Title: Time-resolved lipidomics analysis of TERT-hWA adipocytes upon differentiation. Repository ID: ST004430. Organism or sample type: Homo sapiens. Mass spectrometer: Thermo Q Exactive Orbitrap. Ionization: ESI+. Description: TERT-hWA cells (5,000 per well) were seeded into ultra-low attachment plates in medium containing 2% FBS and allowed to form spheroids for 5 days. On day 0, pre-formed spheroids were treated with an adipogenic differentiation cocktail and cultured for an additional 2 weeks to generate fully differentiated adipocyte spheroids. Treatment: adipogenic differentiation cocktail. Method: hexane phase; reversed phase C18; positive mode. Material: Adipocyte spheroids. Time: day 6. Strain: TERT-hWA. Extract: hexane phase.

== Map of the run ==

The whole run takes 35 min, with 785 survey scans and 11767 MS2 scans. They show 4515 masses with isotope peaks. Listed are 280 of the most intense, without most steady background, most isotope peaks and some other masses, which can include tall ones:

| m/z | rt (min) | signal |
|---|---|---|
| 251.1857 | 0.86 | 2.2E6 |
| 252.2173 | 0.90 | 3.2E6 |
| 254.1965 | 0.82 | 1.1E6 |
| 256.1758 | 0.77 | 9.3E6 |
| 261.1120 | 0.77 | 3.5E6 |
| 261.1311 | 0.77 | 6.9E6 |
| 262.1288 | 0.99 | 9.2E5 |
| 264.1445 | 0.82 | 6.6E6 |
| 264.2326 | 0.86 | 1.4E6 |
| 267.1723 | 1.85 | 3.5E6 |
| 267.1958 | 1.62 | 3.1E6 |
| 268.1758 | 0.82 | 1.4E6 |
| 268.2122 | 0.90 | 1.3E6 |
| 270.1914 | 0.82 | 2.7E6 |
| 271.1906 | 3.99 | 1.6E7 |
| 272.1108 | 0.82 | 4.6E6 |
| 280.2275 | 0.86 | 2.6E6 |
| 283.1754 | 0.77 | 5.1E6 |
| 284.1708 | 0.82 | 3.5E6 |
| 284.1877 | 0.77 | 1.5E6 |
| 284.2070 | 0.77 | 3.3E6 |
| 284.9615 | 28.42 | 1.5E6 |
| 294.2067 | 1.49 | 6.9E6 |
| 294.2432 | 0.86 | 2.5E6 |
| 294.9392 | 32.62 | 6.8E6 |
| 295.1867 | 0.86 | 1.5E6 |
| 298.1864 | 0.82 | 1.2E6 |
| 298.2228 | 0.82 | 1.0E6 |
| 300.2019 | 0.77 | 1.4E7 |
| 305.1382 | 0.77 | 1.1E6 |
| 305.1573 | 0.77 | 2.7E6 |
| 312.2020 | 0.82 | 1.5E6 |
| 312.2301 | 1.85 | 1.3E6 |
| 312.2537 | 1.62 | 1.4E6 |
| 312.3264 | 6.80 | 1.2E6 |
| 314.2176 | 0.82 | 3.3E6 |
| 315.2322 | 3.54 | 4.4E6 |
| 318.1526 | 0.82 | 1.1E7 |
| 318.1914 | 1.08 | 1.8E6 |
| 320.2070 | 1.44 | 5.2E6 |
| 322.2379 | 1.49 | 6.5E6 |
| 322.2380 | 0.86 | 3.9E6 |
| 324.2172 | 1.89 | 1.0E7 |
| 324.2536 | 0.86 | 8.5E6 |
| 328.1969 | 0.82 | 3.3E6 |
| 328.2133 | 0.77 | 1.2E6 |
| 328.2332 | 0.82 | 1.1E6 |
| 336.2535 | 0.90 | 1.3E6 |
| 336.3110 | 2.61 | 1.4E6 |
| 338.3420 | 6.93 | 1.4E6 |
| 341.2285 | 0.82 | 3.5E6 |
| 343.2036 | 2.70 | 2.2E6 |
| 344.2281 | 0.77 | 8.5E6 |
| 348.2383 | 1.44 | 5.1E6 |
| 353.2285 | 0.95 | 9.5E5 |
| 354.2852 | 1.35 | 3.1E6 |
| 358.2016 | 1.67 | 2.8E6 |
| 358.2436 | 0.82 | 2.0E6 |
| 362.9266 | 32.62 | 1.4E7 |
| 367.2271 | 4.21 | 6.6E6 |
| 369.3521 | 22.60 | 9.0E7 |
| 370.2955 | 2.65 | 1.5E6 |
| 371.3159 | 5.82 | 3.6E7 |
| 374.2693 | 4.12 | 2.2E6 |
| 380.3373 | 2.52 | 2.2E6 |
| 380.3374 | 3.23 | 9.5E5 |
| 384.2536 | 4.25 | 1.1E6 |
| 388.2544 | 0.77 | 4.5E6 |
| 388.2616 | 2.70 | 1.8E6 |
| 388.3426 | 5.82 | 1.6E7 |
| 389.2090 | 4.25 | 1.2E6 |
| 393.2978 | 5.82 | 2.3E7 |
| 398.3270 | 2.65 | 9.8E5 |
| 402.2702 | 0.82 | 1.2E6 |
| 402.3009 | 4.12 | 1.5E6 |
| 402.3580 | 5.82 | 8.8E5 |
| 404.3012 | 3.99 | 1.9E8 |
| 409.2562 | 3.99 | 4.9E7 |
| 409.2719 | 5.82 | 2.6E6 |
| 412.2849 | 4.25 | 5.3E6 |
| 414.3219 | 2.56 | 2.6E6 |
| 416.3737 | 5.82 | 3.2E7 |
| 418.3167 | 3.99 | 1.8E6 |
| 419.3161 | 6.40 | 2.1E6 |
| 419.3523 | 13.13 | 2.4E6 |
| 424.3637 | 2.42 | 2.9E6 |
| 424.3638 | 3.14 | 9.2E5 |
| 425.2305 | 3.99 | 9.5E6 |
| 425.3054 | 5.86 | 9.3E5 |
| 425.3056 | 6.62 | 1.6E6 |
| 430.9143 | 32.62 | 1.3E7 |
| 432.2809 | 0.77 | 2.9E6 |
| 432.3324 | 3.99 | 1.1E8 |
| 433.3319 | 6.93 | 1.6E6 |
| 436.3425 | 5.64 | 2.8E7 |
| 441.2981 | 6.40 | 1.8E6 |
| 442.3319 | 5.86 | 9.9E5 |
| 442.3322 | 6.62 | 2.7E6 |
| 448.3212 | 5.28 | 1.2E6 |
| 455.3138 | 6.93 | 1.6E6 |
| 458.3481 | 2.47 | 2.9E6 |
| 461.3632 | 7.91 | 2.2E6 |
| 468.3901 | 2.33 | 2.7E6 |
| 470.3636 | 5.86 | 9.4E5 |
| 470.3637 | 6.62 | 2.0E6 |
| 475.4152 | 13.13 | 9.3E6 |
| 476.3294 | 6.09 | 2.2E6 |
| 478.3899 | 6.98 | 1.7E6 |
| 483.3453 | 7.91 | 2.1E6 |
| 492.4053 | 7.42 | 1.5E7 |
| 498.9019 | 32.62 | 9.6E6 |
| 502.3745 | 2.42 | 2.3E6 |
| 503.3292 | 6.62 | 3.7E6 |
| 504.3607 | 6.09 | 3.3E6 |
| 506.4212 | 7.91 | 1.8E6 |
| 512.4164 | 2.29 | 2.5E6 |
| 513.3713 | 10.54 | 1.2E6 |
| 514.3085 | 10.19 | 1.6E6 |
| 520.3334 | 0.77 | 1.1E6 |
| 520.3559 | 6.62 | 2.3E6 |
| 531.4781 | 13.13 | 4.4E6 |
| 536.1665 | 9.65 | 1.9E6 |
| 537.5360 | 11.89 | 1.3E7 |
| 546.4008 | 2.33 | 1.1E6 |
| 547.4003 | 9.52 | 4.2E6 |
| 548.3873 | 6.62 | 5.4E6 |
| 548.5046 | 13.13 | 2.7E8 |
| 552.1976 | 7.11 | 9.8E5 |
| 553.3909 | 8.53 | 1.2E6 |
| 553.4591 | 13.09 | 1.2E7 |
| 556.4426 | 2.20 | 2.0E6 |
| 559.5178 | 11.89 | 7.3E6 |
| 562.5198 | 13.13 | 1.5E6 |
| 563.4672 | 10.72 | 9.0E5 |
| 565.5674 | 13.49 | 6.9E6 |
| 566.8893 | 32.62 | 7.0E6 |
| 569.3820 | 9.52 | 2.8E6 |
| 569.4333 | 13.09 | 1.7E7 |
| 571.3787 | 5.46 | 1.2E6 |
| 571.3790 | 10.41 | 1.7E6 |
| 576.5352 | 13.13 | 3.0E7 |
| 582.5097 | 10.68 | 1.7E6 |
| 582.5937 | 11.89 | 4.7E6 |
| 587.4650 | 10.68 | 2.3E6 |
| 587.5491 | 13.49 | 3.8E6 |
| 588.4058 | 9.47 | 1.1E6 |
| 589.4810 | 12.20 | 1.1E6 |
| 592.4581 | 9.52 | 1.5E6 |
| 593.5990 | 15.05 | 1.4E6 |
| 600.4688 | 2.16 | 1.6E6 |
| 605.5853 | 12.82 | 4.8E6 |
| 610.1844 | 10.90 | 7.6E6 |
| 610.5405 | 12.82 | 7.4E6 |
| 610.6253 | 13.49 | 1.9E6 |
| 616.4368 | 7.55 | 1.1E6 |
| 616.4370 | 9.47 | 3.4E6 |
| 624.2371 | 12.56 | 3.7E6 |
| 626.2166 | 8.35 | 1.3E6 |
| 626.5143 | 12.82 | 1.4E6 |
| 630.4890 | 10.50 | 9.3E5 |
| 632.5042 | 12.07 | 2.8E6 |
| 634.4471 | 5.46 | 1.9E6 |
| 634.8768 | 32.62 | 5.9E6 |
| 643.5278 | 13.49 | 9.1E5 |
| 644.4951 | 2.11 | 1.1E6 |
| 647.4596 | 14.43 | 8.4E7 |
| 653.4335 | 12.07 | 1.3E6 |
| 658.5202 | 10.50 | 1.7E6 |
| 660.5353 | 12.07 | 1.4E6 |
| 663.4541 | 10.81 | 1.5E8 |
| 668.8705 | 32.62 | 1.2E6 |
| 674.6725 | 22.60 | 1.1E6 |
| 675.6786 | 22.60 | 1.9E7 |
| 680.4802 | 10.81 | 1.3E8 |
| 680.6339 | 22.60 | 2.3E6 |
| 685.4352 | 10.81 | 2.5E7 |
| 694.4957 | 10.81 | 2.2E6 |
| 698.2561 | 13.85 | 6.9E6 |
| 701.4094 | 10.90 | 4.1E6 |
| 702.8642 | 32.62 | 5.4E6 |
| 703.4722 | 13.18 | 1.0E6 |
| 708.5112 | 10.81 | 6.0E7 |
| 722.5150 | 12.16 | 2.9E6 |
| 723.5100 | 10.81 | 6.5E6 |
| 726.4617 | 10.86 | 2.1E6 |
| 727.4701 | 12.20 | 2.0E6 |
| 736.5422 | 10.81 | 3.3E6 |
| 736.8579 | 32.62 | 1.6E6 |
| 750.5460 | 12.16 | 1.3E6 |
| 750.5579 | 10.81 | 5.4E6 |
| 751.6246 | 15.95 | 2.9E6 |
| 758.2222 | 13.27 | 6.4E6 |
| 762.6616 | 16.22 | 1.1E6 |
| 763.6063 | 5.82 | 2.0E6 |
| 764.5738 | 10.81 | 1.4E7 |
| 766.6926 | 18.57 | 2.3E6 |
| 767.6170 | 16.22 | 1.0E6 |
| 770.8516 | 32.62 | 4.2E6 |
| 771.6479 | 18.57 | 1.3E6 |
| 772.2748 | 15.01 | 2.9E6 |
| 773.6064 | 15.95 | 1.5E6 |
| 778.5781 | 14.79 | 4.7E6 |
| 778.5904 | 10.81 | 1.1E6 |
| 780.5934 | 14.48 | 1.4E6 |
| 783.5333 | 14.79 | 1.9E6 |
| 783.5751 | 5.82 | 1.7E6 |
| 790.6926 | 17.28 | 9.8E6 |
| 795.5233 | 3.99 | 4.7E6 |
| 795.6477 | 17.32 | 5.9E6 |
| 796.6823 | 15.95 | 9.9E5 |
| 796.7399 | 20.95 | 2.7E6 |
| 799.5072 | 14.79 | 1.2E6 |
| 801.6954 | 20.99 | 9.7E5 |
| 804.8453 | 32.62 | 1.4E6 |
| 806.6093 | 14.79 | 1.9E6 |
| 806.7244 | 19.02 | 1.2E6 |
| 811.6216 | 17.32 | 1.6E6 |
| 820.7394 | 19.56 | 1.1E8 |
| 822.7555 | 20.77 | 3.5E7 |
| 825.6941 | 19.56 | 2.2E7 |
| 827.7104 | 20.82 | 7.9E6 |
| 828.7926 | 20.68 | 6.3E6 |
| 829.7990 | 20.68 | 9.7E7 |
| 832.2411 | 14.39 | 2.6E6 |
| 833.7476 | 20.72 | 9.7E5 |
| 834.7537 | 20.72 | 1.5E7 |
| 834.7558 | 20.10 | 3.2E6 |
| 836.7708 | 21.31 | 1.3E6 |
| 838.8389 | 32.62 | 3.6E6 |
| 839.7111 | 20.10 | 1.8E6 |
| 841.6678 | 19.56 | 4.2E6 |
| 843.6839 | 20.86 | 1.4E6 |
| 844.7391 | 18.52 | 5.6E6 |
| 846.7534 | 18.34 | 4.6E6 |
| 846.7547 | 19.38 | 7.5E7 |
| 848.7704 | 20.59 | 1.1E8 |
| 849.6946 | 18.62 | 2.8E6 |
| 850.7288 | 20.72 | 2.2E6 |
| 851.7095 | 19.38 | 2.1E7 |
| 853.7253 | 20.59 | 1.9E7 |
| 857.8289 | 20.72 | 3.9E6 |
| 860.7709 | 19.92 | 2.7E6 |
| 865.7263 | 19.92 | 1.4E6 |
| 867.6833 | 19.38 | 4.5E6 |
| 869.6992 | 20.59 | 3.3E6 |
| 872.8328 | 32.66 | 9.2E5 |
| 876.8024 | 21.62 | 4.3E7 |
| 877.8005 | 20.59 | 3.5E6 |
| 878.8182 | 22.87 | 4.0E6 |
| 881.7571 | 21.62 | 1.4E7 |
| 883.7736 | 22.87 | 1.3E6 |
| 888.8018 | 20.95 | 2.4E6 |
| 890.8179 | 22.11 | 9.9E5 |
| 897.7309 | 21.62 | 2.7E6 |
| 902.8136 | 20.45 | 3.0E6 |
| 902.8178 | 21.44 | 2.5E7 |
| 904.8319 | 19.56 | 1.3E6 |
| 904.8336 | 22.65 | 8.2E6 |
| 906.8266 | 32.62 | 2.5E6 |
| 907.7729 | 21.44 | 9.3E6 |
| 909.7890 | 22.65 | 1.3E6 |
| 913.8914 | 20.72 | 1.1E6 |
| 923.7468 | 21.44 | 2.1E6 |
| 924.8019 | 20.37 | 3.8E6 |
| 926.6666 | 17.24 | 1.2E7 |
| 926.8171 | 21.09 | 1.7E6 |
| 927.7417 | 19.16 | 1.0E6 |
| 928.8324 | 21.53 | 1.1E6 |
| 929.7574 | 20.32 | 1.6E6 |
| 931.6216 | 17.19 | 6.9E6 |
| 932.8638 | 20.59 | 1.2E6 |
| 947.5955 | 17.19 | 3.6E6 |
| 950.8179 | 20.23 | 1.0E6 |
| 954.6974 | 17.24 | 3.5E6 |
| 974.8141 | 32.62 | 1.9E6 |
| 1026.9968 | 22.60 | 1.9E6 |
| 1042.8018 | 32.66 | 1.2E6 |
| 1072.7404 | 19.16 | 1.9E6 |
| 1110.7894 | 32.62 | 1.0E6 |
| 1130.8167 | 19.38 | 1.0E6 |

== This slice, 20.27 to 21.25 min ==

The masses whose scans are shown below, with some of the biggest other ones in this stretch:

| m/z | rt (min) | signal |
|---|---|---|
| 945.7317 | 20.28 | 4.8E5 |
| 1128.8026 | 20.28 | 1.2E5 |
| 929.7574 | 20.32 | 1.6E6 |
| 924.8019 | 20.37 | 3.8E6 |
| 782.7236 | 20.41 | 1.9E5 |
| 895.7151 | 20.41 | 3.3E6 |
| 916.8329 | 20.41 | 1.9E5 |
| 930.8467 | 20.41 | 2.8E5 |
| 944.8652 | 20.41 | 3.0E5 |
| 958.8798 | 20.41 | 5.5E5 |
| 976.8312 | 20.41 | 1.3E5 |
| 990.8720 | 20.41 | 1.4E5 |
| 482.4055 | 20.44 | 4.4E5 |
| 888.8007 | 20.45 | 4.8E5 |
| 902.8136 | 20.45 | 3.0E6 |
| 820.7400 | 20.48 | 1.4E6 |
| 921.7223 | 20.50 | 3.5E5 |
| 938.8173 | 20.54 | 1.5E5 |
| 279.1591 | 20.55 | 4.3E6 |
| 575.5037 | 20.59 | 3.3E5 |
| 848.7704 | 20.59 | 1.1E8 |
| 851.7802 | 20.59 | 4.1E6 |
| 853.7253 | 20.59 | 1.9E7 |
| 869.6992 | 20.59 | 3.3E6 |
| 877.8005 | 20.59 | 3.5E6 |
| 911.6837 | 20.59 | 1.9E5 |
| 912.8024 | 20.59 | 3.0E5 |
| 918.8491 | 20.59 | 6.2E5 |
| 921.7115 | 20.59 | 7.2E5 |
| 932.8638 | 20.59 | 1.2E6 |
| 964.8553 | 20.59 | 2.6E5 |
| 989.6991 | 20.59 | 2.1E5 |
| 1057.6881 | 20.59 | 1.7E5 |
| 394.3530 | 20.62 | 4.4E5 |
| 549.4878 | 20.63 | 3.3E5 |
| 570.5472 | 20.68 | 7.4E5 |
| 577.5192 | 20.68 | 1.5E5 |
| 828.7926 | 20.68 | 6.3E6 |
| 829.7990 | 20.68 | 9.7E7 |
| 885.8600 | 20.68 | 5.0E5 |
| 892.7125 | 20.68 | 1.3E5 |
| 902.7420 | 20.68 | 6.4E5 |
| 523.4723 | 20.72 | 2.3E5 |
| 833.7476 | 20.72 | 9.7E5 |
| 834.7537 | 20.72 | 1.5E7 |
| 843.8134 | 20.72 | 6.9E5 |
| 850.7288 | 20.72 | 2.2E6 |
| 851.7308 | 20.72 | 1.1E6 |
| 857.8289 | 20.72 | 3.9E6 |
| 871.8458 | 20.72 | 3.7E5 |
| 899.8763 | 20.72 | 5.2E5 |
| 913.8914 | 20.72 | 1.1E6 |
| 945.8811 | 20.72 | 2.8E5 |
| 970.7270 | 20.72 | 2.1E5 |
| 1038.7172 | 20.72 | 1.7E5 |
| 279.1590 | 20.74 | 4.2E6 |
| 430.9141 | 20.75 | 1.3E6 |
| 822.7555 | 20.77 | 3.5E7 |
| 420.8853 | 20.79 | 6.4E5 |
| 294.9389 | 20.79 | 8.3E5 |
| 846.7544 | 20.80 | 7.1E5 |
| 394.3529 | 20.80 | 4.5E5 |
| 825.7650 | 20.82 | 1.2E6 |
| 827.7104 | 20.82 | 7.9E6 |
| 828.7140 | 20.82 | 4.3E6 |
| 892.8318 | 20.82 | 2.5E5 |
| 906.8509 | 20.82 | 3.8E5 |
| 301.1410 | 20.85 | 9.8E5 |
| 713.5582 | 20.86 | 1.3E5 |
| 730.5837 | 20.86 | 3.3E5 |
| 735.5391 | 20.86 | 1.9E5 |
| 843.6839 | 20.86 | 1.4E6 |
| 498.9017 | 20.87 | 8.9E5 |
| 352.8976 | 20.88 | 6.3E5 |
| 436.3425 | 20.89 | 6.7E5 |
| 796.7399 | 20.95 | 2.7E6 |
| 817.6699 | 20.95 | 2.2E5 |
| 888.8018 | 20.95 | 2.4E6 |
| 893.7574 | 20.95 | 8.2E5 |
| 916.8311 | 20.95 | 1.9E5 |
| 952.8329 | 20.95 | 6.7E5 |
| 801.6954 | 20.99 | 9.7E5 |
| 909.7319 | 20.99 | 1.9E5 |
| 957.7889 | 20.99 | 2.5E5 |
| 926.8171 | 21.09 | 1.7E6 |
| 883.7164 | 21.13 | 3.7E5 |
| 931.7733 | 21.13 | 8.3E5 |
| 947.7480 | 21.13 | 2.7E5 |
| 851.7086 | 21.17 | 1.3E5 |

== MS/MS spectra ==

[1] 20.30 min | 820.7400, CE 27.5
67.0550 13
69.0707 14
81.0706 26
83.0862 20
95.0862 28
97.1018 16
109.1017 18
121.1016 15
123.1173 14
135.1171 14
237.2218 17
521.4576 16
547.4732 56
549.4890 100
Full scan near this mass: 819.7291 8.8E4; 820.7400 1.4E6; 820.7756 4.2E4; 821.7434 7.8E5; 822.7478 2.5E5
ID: triacylglycerol; TG 48:2; C51H94O6; [M+NH4]+. Sum composition; the individual chains are not resolved.
Fragment ions:
- 67.0550: C5H7+
- 69.0707: C5H9+
- 81.0706: C6H9+
- 83.0862: C6H11+
- 95.0862: C7H11+
- 97.1018: C7H13+
- 109.1017: C8H13+
- 121.1016: C9H13+
- 123.1173: C9H15+
- 135.1171: C10H15+
- 237.2218: C16H29O+
- 521.4576: C33H61O4+
- 547.4732: C35H63O4+
- 549.4890: C35H65O4+

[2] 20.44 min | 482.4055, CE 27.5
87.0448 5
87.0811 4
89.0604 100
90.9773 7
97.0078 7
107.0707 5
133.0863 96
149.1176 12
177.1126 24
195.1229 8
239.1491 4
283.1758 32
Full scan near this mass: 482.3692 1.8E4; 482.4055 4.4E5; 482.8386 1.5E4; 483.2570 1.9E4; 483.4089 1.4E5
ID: Ion C25H56NO7+, likely [M+NH4]+ of C25H52O7; structure open.
Fragment ions:
- 87.0448: C4H7O2+
- 107.0707: C4H11O3+
- 149.1176: C7H17O3+
- 195.1229: C8H19O5+
- 239.1491: C10H23O6+
- 283.1758: C12H27O7+
Possible structures for C25H52O7 [M+NH4]+ (probability):
- CCCCCCCCCCCCCOCCOCCOCCOCCOCCOCCO 0.27
- CCCCCCCCCCCC(C)OCCOCCOCCOCCOCCOCCO (in silico) 0.08
- none of these 0.65

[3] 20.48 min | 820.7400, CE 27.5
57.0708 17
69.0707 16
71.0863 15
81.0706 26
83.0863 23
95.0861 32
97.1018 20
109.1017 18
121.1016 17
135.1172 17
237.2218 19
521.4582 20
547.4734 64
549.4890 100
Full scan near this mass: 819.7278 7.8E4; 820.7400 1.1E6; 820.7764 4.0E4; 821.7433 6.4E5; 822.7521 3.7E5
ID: triacylglycerol; TG 48:2; C51H94O6; [M+NH4]+.
Fragment ions:
- 57.0708: C4H9+
- 69.0707: C5H9+
- 71.0863: C5H11+
- 81.0706: C6H9+
- 83.0863: C6H11+
- 95.0861: C7H11+
- 97.1018: C7H13+
- 109.1017: C8H13+
- 121.1016: C9H13+
- 135.1172: C10H15+
- 237.2218: C16H29O+
- 521.4582: C33H61O4+
- 547.4734: C35H63O4+
- 549.4890: C35H65O4+

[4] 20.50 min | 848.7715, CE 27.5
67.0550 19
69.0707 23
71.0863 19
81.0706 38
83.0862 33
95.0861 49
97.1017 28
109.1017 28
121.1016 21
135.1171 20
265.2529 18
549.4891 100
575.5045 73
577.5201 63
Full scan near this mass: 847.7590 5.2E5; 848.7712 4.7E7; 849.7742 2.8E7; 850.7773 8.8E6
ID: Level 3: TG 50:2 | C53H98O6 | [M+NH4]+.
Fragment ions:
- 67.0550: C5H7+
- 69.0707: C5H9+
- 71.0863: C5H11+
- 81.0706: C6H9+
- 83.0862: C6H11+
- 95.0861: C7H11+
- 97.1017: C7H13+
- 109.1017: C8H13+
- 121.1016: C9H13+
- 135.1171: C10H15+
- 265.2529: C18H33O+
- 549.4891: C35H65O4+
- 575.5045: C37H67O4+
- 577.5201: C37H69O4+

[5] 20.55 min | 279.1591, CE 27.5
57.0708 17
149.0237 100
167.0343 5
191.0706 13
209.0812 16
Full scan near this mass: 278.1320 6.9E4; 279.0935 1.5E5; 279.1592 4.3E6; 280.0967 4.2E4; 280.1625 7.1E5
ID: Ion C16H23O4+, likely [M+H]+ of C16H22O4; structure open. Likely class: Benzene and substituted derivatives.
Fragment ions:
- 57.0708: C4H9+
- 149.0237: C8H5O3+
- 167.0343: C8H7O4+
- 191.0706: C11H11O3+ loss of C5H12O
- 209.0812: C11H13O4+ loss of C5H10
Possible structures for C16H22O4 [M+H]+ (probability):
- 2-O-pentan-2-yl 1-O-propyl benzene-1,2-dicarboxylate, CCCOC(=O)c1ccccc1C(=O)OC(C)CCC 0.06
- Dibutyl phthalate, CCCCOC(=O)c1ccccc1C(=O)OCCCC 0.04
- Diisobutyl phthalate, CC(C)COC(=O)c1ccccc1C(=O)OCC(C)C 0.03
- none of these 0.87

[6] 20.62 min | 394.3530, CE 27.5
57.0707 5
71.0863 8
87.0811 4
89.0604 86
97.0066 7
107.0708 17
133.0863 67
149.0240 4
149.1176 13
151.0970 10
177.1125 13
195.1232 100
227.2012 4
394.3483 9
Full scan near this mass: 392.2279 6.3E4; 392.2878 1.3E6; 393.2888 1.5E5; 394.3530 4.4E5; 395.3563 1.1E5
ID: Ion C21H48NO5+, likely [M+NH4]+ of C21H44O5; structure open.
Fragment ions:
- 57.0707: C4H9+
- 71.0863: C5H11+
- 107.0708: C4H11O3+
- 149.1176: C7H17O3+
- 151.0970: C6H15O4+
- 195.1232: C8H19O5+
Possible structures for C21H44O5 [M+NH4]+ (probability):
- 2-[2-[2-(2-tridecoxyethoxy)ethoxy]ethoxy]ethanol, CCCCCCCCCCCCCOCCOCCOCCOCCO 0.13
- 2-[2-[2-(2-tridecan-7-yloxyethoxy)ethoxy]ethoxy]ethanol, CCCCCCC(CCCCCC)OCCOCCOCCOCCO 0.06
- CCCCCCCCCCCC(C)OCCOCCOCCOCCO (in silico) 0.04
- none of these 0.77

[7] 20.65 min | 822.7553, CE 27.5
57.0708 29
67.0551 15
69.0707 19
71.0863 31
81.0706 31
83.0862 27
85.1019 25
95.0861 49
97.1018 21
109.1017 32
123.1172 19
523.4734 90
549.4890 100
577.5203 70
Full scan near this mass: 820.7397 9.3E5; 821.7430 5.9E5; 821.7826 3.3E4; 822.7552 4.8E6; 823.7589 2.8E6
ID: triacylglycerol; TG 48:1; C51H96O6; [M+NH4]+.
Fragment ions:
- 57.0708: C4H9+
- 67.0551: C5H7+
- 69.0707: C5H9+
- 71.0863: C5H11+
- 81.0706: C6H9+
- 83.0862: C6H11+
- 85.1019: C6H13+
- 95.0861: C7H11+
- 97.1018: C7H13+
- 109.1017: C8H13+
- 123.1172: C9H15+
- 523.4734: C33H63O4+
- 549.4890: C35H65O4+
- 577.5203: C37H69O4+

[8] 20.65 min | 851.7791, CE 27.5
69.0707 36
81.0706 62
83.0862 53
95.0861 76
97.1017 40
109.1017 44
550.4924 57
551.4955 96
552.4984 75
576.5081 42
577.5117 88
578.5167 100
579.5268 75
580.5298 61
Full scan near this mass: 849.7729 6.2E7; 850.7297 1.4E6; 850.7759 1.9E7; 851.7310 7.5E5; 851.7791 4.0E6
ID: Ion formula C52H103N2O6+; adduct and structure open. This ion alone may not settle the call.
Fragment ions:
- 69.0707: C5H9+
- 81.0706: C6H9+
- 83.0862: C6H11+
- 95.0861: C7H11+
- 97.1017: C7H13+
- 109.1017: C8H13+
- 578.5167: C36H68NO4+
- 580.5298: C36H70NO4+

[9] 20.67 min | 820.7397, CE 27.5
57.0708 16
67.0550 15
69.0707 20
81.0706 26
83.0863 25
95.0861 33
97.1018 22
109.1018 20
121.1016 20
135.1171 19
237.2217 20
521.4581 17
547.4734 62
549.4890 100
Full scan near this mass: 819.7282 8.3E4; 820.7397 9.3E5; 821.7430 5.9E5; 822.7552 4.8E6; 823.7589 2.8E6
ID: Lipid: TG 48:2 (C51H94O6, [M+NH4]+).
Fragment ions:
- 57.0708: C4H9+
- 67.0550: C5H7+
- 69.0707: C5H9+
- 81.0706: C6H9+
- 83.0863: C6H11+
- 95.0861: C7H11+
- 97.1018: C7H13+
- 109.1018: C8H13+
- 121.1016: C9H13+
- 135.1171: C10H15+
- 237.2217: C16H29O+
- 521.4581: C33H61O4+
- 547.4734: C35H63O4+
- 549.4890: C35H65O4+

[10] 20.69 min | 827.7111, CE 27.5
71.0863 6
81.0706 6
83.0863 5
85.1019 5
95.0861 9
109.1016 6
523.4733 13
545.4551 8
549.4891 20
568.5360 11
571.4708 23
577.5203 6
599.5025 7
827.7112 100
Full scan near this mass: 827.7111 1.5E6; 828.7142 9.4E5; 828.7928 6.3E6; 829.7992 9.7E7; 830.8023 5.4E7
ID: Elutes with scan 7, and together they fit one molecule, C51H96O6, as [M+NH4]+ there and [M+Na]+ here. The ion is then C51H96NaO6+.
Fragment ions:
- 71.0863: C5H11+
- 81.0706: C6H9+
- 83.0863: C6H11+
- 85.1019: C6H13+
- 95.0861: C7H11+
- 109.1016: C8H13+
- 523.4733: C33H63O4+
- 545.4551: C33H62NaO4+
- 549.4891: C35H65O4+
- 571.4708: C35H64NaO4+
- 577.5203: C37H69O4+
- 599.5025: C37H68NaO4+
- 827.7112: C51H96NaO6+ (precursor)

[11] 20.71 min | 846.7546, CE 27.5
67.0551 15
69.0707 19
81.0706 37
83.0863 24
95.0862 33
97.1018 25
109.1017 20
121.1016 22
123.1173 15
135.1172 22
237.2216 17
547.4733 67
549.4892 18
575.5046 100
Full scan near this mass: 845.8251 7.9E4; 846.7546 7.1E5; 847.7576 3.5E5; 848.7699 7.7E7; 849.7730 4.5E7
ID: [M+NH4]+ of TG 50:3, C53H96O6 (rule-based lipid annotation).
Fragment ions:
- 67.0551: C5H7+
- 69.0707: C5H9+
- 81.0706: C6H9+
- 83.0863: C6H11+
- 95.0862: C7H11+
- 97.1018: C7H13+
- 109.1017: C8H13+
- 121.1016: C9H13+
- 123.1173: C9H15+
- 135.1172: C10H15+
- 237.2216: C16H29O+
- 547.4733: C35H63O4+
- 549.4892: C35H65O4+
- 575.5046: C37H67O4+

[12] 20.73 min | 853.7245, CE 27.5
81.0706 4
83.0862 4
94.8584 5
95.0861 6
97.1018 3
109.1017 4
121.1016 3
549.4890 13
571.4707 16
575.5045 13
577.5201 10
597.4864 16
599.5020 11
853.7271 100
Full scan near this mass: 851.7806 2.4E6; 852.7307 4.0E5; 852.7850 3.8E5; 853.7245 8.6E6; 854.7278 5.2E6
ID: This mass peaks at the same time as that of scan 4, and the two masses fit one molecule, C53H98O6, as [M+NH4]+ there and [M+Na]+ here. The ion is then C53H98NaO6+.
Fragment ions:
- 81.0706: C6H9+
- 83.0862: C6H11+
- 95.0861: C7H11+
- 97.1018: C7H13+
- 109.1017: C8H13+
- 121.1016: C9H13+
- 549.4890: C35H65O4+
- 571.4707: C35H64NaO4+
- 597.4864: C37H66NaO4+
- 599.5020: C37H68NaO4+
- 853.7271: C53H98NaO6+ (precursor)

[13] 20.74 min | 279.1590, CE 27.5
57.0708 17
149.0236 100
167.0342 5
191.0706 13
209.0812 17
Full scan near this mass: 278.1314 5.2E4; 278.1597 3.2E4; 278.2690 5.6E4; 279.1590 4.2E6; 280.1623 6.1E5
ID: Ion C16H23O4+, likely [M+H]+ of C16H22O4; structure open. Likely class: Benzene and substituted derivatives.
Fragment ions:
- 57.0708: C4H9+
- 149.0236: C8H5O3+
- 167.0342: C8H7O4+
- 191.0706: C11H11O3+ loss of C5H12O
- 209.0812: C11H13O4+ loss of C5H10
Possible structures for C16H22O4 [M+H]+ (probability):
- 2-O-pentan-2-yl 1-O-propyl benzene-1,2-dicarboxylate, CCCOC(=O)c1ccccc1C(=O)OC(C)CCC 0.06
- Dibutyl phthalate, CCCCOC(=O)c1ccccc1C(=O)OCCCC 0.04
- Diisobutyl phthalate, CC(C)COC(=O)c1ccccc1C(=O)OCC(C)C 0.03
- none of these 0.87

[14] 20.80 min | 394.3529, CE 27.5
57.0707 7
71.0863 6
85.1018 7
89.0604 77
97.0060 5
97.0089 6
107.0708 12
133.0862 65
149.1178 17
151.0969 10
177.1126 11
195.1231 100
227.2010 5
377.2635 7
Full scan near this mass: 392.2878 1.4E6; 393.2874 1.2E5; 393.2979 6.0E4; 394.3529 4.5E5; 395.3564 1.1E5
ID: Ion C21H48NO5+, likely [M+NH4]+ of C21H44O5; structure open.
Fragment ions:
- 57.0707: C4H9+
- 71.0863: C5H11+
- 85.1018: C6H13+
- 107.0708: C4H11O3+
- 149.1178: C7H17O3+
- 151.0969: C6H15O4+
- 195.1231: C8H19O5+
Possible structures for C21H44O5 [M+NH4]+ (probability):
- 2-[2-[2-(2-tridecoxyethoxy)ethoxy]ethoxy]ethanol, CCCCCCCCCCCCCOCCOCCOCCOCCO 0.13
- 2-[2-[2-(2-tridecan-7-yloxyethoxy)ethoxy]ethoxy]ethanol, CCCCCCC(CCCCCC)OCCOCCOCCOCCO 0.06
- CCCCCCCCCCCC(C)OCCOCCOCCOCCO (in silico) 0.04
- none of these 0.77

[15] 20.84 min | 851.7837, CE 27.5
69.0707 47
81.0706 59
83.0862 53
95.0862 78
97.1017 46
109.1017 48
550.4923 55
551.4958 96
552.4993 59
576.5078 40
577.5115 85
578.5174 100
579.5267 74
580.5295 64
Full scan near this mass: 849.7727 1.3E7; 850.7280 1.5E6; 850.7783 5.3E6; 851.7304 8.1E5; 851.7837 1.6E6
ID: Ion formula C52H103N2O6+; adduct and structure open. This ion alone may not settle the call.
Fragment ions:
- 69.0707: C5H9+
- 81.0706: C6H9+
- 83.0862: C6H11+
- 95.0862: C7H11+
- 97.1017: C7H13+
- 109.1017: C8H13+
- 552.4993: C34H66NO4+
- 578.5174: C36H68NO4+

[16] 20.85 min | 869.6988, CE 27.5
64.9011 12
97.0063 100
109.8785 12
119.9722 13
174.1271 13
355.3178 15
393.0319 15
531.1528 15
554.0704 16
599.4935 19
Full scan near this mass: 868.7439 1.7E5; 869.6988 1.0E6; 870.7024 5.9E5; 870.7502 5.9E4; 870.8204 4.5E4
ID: This mass peaks at the same time as that of scan 4, and the two masses fit one molecule, C53H98O6, as [M+NH4]+ there and [M+K]+ here. So this ion is probably C53H98KO6+.

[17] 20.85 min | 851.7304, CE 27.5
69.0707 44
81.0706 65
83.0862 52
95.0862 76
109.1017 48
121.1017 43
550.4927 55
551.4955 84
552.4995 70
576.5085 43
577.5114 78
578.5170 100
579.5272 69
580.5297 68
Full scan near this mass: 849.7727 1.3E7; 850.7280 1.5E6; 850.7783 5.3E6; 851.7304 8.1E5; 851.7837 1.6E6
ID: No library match. No confident formula. By mass alone: 121.1017 C9H13+, 109.1017 C8H13+, 95.0862 C7H11+, 83.0862 C6H11+, 81.0706 C6H9+. The spectrum may be mixed.

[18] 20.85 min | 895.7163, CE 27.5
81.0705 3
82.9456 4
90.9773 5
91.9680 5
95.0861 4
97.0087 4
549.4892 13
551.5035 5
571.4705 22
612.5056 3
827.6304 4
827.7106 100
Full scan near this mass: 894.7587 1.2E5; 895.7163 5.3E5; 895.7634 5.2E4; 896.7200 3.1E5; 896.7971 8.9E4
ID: Ion formula C55H100KO6+; adduct and structure open. This ion alone may not settle the call.

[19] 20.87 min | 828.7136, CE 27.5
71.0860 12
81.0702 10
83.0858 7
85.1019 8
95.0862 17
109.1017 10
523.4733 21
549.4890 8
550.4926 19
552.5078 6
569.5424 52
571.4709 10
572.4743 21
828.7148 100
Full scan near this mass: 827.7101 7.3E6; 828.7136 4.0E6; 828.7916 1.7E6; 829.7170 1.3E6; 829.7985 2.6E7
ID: Ion formula C51H96NaO6+; adduct and structure open. Likely class: Glycerolipids. The selected precursor is its M+1 isotope peak.

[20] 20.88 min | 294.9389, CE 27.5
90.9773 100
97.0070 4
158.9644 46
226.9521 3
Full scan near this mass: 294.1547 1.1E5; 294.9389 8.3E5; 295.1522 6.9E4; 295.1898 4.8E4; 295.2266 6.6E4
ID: Reads as salt cluster ion.

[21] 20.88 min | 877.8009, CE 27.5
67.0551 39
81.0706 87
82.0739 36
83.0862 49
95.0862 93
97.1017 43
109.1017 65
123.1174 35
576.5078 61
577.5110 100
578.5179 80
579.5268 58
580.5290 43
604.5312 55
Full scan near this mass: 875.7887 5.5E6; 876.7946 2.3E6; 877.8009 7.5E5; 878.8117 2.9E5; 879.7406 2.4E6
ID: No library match. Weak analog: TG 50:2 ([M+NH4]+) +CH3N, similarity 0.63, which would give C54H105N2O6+. No confident formula. By mass alone: 123.1174 C9H15+, 109.1017 C8H13+, 97.1017 C7H13+, 95.0862 C7H11+, 83.0862 C6H11+, 81.0706 C6H9+.

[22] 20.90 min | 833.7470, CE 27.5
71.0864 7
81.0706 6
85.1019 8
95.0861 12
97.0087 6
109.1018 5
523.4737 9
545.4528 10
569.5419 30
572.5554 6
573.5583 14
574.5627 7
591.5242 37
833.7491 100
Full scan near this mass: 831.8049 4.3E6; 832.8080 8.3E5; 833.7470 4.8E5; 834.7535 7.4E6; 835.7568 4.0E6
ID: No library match. No confident formula. By mass alone: 109.1018 C8H13+, 95.0861 C7H11+, 85.1019 C6H13+, 81.0706 C6H9+.

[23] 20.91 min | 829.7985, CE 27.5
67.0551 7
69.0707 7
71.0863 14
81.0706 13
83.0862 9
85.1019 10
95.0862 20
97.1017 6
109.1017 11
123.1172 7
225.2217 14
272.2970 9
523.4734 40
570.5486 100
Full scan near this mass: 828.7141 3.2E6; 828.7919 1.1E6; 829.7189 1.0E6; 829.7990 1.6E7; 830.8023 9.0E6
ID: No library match. No confident formula. By mass alone: 123.1172 C9H15+, 109.1017 C8H13+, 97.1017 C7H13+, 95.0862 C7H11+, 85.1019 C6H13+, 83.0862 C6H11+, 81.0706 C6H9+.

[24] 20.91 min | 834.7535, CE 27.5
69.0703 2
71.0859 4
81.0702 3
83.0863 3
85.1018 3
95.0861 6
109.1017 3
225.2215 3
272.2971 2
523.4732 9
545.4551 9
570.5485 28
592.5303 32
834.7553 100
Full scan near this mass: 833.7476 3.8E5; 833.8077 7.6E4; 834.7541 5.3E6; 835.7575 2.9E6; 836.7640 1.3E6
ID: Best ion formula, uncertain: C52H100NO6+.
Fragment ions:
- 69.0703: C5H9+
- 71.0859: C5H11+
- 81.0702: C6H9+
- 83.0863: C6H11+
- 85.1018: C6H13+
- 95.0861: C7H11+
- 109.1017: C8H13+
- 225.2215: C15H29O+
- 523.4732: C33H63O4+
- 570.5485: C35H72NO4+
- 592.5303: C37H70NO4+
- 834.7553: C52H100NO6+ (precursor)

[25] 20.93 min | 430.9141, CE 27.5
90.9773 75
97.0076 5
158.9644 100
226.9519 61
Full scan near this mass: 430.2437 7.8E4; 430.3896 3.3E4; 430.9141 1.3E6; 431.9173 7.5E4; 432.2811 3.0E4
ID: Reads as salt cluster ion.

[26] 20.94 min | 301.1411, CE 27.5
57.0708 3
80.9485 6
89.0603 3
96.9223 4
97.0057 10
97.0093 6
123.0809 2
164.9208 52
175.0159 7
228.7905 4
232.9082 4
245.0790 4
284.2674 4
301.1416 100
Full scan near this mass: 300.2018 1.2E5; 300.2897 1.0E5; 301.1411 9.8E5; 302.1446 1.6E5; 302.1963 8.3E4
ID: Best ion formula, uncertain: C16H22NaO4+. A better scan would help confirm this.

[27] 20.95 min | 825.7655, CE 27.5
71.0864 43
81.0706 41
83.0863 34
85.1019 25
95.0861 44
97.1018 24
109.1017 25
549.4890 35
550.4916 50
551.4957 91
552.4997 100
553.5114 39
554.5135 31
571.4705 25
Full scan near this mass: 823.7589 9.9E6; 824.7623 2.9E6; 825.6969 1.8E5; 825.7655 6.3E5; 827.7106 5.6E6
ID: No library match. No confident formula. By mass alone: 109.1017 C8H13+, 97.1018 C7H13+, 95.0861 C7H11+, 85.1019 C6H13+, 83.0863 C6H11+, 81.0706 C6H9+.

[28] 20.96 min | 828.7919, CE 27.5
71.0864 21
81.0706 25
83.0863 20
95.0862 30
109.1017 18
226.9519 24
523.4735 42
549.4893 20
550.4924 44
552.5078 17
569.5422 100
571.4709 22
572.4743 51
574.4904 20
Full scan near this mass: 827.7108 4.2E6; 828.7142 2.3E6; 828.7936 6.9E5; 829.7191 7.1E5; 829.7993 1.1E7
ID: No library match. No confident formula. By mass alone: 109.1017 C8H13+, 95.0862 C7H11+, 83.0863 C6H11+, 81.0706 C6H9+. The spectrum may be mixed.

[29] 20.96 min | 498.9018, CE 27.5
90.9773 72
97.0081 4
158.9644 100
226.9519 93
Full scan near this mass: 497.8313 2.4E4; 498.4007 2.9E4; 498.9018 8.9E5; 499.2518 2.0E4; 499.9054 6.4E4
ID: Reads as salt cluster ion.

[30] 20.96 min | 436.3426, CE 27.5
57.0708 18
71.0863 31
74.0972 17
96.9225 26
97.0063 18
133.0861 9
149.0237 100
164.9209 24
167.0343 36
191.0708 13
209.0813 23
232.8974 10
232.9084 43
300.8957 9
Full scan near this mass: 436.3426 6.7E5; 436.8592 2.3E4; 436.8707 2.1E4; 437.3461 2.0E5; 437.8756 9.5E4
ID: Tentatively Diisononyl phthalate, CC(C)CCCCCCOC(=O)c1ccccc1C(=O)OCCCCCCC(C)C or a related isomer (C26H42O4, [M+NH4]+).
Fragment ions:
- 57.0708: C4H9+
- 71.0863: C5H11+
- 149.0237: C8H5O3+
- 167.0343: C8H7O4+
- 191.0708: C11H11O3+
- 209.0813: C11H13O4+
Possible structures for C26H42O4 [M+NH4]+ (probability):
- Diisononyl phthalate, CC(C)CCCCCCOC(=O)c1ccccc1C(=O)OCCCCCCC(C)C 0.26
- 3-O-pentadecyl 1-O-propyl benzene-1,3-dicarboxylate, CCCCCCCCCCCCCCCOC(=O)c1cccc(C(=O)OCCC)c1 0.03
- Dinonyl phthalate, CCCCCCCCCOC(=O)c1ccccc1C(=O)OCCCCCCCCC 0.03
- Octyl decyl phthalate, CCCCCCCCCCOC(=O)c1ccccc1C(=O)OCCCCCCCC 0.03
- none of these 0.65

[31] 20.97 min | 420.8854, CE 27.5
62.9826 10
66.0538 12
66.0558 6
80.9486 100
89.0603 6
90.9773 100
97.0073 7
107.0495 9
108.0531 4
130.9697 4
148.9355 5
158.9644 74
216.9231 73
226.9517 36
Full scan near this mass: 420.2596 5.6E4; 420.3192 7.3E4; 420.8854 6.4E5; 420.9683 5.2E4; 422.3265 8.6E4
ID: Reads as inorganic or metal-containing ion.

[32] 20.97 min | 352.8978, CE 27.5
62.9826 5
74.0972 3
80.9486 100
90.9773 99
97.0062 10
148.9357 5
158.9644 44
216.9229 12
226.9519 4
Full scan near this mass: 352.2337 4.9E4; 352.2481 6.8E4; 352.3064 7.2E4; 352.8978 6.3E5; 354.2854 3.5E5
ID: Reads as inorganic or metal-containing ion.

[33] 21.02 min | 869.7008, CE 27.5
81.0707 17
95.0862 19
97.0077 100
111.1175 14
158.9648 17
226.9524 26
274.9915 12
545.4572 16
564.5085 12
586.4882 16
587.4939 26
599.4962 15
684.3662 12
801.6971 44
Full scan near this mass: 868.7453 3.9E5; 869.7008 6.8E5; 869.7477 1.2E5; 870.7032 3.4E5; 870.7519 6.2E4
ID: This mass peaks at the same time as that of scan 4, and together they fit one molecule, C53H98O6, as [M+NH4]+ there and [M+K]+ here. So this ion is probably C53H98KO6+.

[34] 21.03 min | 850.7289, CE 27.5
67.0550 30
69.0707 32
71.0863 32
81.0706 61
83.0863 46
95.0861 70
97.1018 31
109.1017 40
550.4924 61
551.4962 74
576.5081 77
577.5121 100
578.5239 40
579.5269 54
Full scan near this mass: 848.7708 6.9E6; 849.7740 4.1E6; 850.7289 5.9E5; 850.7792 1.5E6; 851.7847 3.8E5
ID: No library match. No confident formula. By mass alone: 109.1017 C8H13+, 97.1018 C7H13+, 95.0861 C7H11+, 83.0863 C6H11+, 81.0706 C6H9+. The spectrum may be mixed.

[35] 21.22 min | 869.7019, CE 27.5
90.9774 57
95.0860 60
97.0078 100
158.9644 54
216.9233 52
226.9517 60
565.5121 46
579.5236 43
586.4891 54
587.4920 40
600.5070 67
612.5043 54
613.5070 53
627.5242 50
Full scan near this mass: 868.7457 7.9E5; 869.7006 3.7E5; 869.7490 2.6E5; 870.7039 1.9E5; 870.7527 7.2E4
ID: This mass peaks at the same time as that of scan 4, and the two masses fit one molecule, C53H98O6, as [M+NH4]+ there and [M+K]+ here. The ion is then C53H98KO6+.

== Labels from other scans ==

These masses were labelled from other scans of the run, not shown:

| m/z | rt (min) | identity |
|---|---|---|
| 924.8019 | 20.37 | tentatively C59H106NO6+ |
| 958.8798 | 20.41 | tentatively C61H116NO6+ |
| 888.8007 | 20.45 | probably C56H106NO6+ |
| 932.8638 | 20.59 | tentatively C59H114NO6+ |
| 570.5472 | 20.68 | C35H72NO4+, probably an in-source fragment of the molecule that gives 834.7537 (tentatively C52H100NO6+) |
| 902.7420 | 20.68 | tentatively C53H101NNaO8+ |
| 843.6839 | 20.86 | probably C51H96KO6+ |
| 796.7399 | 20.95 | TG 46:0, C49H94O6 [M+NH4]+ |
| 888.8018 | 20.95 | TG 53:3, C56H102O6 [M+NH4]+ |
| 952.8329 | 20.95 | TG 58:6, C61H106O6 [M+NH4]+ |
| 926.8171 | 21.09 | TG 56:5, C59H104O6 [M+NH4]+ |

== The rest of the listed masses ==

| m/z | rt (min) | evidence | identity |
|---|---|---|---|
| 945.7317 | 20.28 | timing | probably [M+K]+ of the molecule that gives 924.8019 (tentatively C59H102O6) |
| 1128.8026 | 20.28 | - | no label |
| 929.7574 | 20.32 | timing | probably [M+Na]+ of the molecule that gives 924.8019 (tentatively C59H102O6) |
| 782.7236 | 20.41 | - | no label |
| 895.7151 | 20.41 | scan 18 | probably C55H100KO6+ |
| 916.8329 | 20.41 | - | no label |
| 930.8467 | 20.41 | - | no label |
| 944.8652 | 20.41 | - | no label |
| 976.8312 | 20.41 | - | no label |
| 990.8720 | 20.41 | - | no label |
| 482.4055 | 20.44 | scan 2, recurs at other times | probably C25H52O7 [M+NH4]+ (perhaps background, or a peak's tail) |
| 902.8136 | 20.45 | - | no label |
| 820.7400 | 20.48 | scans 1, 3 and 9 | TG 48:2, C51H94O6 [M+NH4]+ |
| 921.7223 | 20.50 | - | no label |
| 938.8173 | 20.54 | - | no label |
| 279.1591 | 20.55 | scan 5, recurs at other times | probably C16H22O4 [M+H]+ (perhaps background, or a peak's tail) |
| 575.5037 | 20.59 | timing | probably an in-source fragment of the molecule that gives 848.7704 (TG 50:2) |
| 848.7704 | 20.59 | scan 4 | TG 50:2, C53H98O6 [M+NH4]+ |
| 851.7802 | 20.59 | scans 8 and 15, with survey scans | probably an isotope peak of 848.7704, and not the ion that its scan alone suggests |
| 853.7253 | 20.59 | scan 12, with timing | probably [M+Na]+ of the molecule that gives 848.7704 (TG 50:2) |
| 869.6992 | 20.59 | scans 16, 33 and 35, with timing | probably [M+K]+ of the molecule that gives 848.7704 (TG 50:2) |
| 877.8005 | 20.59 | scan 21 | no label |
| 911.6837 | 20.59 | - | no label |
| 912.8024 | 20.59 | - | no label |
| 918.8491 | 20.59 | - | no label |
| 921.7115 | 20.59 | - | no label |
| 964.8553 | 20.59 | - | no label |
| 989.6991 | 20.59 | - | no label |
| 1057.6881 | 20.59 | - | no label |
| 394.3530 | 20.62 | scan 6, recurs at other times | probably C21H44O5 [M+NH4]+ (perhaps background, or a peak's tail) |
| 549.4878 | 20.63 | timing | probably an in-source fragment of the molecule that gives 848.7704 (TG 50:2) |
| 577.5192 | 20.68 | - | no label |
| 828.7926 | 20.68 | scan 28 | no label |
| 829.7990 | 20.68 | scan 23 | no label |
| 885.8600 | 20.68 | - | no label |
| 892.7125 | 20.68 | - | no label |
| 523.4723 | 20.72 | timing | probably an in-source fragment of the molecule that gives 822.7555 (TG 48:1) |
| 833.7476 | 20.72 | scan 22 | no label |
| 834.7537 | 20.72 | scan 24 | tentatively C52H100NO6+ |
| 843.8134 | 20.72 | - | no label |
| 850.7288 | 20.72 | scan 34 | no label |
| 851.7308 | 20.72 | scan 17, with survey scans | probably an isotope peak of 850.7288 |
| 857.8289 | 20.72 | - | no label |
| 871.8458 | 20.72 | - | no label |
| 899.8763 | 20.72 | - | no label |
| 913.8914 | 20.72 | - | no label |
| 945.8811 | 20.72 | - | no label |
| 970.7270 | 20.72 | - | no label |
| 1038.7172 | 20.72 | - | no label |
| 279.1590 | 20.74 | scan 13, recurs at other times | probably C16H22O4 [M+H]+ (perhaps background, or a peak's tail) |
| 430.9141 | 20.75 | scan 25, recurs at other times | probably a salt cluster ion (perhaps background, or a peak's tail) |
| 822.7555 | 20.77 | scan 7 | TG 48:1, C51H96O6 [M+NH4]+ |
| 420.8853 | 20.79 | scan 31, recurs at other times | probably an inorganic or metal-containing ion (perhaps background, or a peak's tail) |
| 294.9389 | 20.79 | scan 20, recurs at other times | probably a salt cluster ion (perhaps background, or a peak's tail) |
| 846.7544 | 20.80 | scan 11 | TG 50:3, C53H96O6 [M+NH4]+ |
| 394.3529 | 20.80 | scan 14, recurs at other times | probably C21H44O5 [M+NH4]+ (perhaps background, or a peak's tail) |
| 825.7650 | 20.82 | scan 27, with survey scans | probably an isotope peak of 822.7555 |
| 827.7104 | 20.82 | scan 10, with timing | probably [M+Na]+ of the molecule that gives 822.7555 (TG 48:1) |
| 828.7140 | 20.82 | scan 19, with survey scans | probably an isotope peak of 827.7104 |
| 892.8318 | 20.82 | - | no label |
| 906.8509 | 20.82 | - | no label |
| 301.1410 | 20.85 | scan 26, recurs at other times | tentatively C16H22NaO4+ (perhaps background, or a peak's tail) |
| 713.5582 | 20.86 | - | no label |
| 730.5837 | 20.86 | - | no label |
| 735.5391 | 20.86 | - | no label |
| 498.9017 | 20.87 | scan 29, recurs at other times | probably a salt cluster ion (perhaps background, or a peak's tail) |
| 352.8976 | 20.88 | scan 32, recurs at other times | probably an inorganic or metal-containing ion (perhaps background, or a peak's tail) |
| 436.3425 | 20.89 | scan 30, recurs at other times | tentatively Diisononyl phthalate or an isomer, C26H42O4 [M+NH4]+, usually a lab contaminant (perhaps background, or a peak's tail) |
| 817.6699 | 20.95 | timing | probably [M+K]+ of the molecule that gives 796.7399 (TG 46:0) |
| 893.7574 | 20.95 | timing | probably [M+Na]+ of the molecule that gives 888.8018 (TG 53:3) |
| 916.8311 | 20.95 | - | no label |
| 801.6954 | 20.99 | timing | probably [M+Na]+ of the molecule that gives 796.7399 (TG 46:0) |
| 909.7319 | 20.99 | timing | probably [M+K]+ of the molecule that gives 888.8018 (TG 53:3) |
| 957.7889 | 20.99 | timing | probably [M+Na]+ of the molecule that gives 952.8329 (TG 58:6) |
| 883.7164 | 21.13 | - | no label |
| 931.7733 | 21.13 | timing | probably [M+Na]+ of the molecule that gives 926.8171 (TG 56:5) |
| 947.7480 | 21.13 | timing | probably [M+K]+ of the molecule that gives 926.8171 (TG 56:5) |
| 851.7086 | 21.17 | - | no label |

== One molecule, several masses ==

- At 20.37 min, 3 masses probably come from one molecule, C59H102O6: 924.8019 [M+NH4]+, 929.7574 [M+Na]+ and 945.7317 [M+K]+.
- At 20.59 min, 5 masses probably come from one molecule, TG 50:2 (C53H98O6): 848.7704 [M+NH4]+, 853.7253 [M+Na]+, 869.6992 [M+K]+, 549.4878 fragment and 575.5037 fragment.
- At 20.77 min, 3 masses probably come from one molecule, TG 48:1 (C51H96O6): 822.7555 [M+NH4]+, 827.7104 [M+Na]+ and 523.4723 fragment.
- At 20.95 min, 3 masses probably come from one molecule, TG 46:0 (C49H94O6): 796.7399 [M+NH4]+, 801.6954 [M+Na]+ and 817.6699 [M+K]+.
- At 20.95 min, 3 masses probably come from one molecule, TG 53:3 (C56H102O6): 888.8018 [M+NH4]+, 893.7574 [M+Na]+ and 909.7319 [M+K]+.
- At 20.95 min, 2 masses probably come from one molecule, TG 58:6 (C61H106O6): 952.8329 [M+NH4]+ and 957.7889 [M+Na]+.
- At 21.09 min, 3 masses probably come from one molecule, TG 56:5 (C59H104O6): 926.8171 [M+NH4]+, 931.7733 [M+Na]+ and 947.7480 [M+K]+.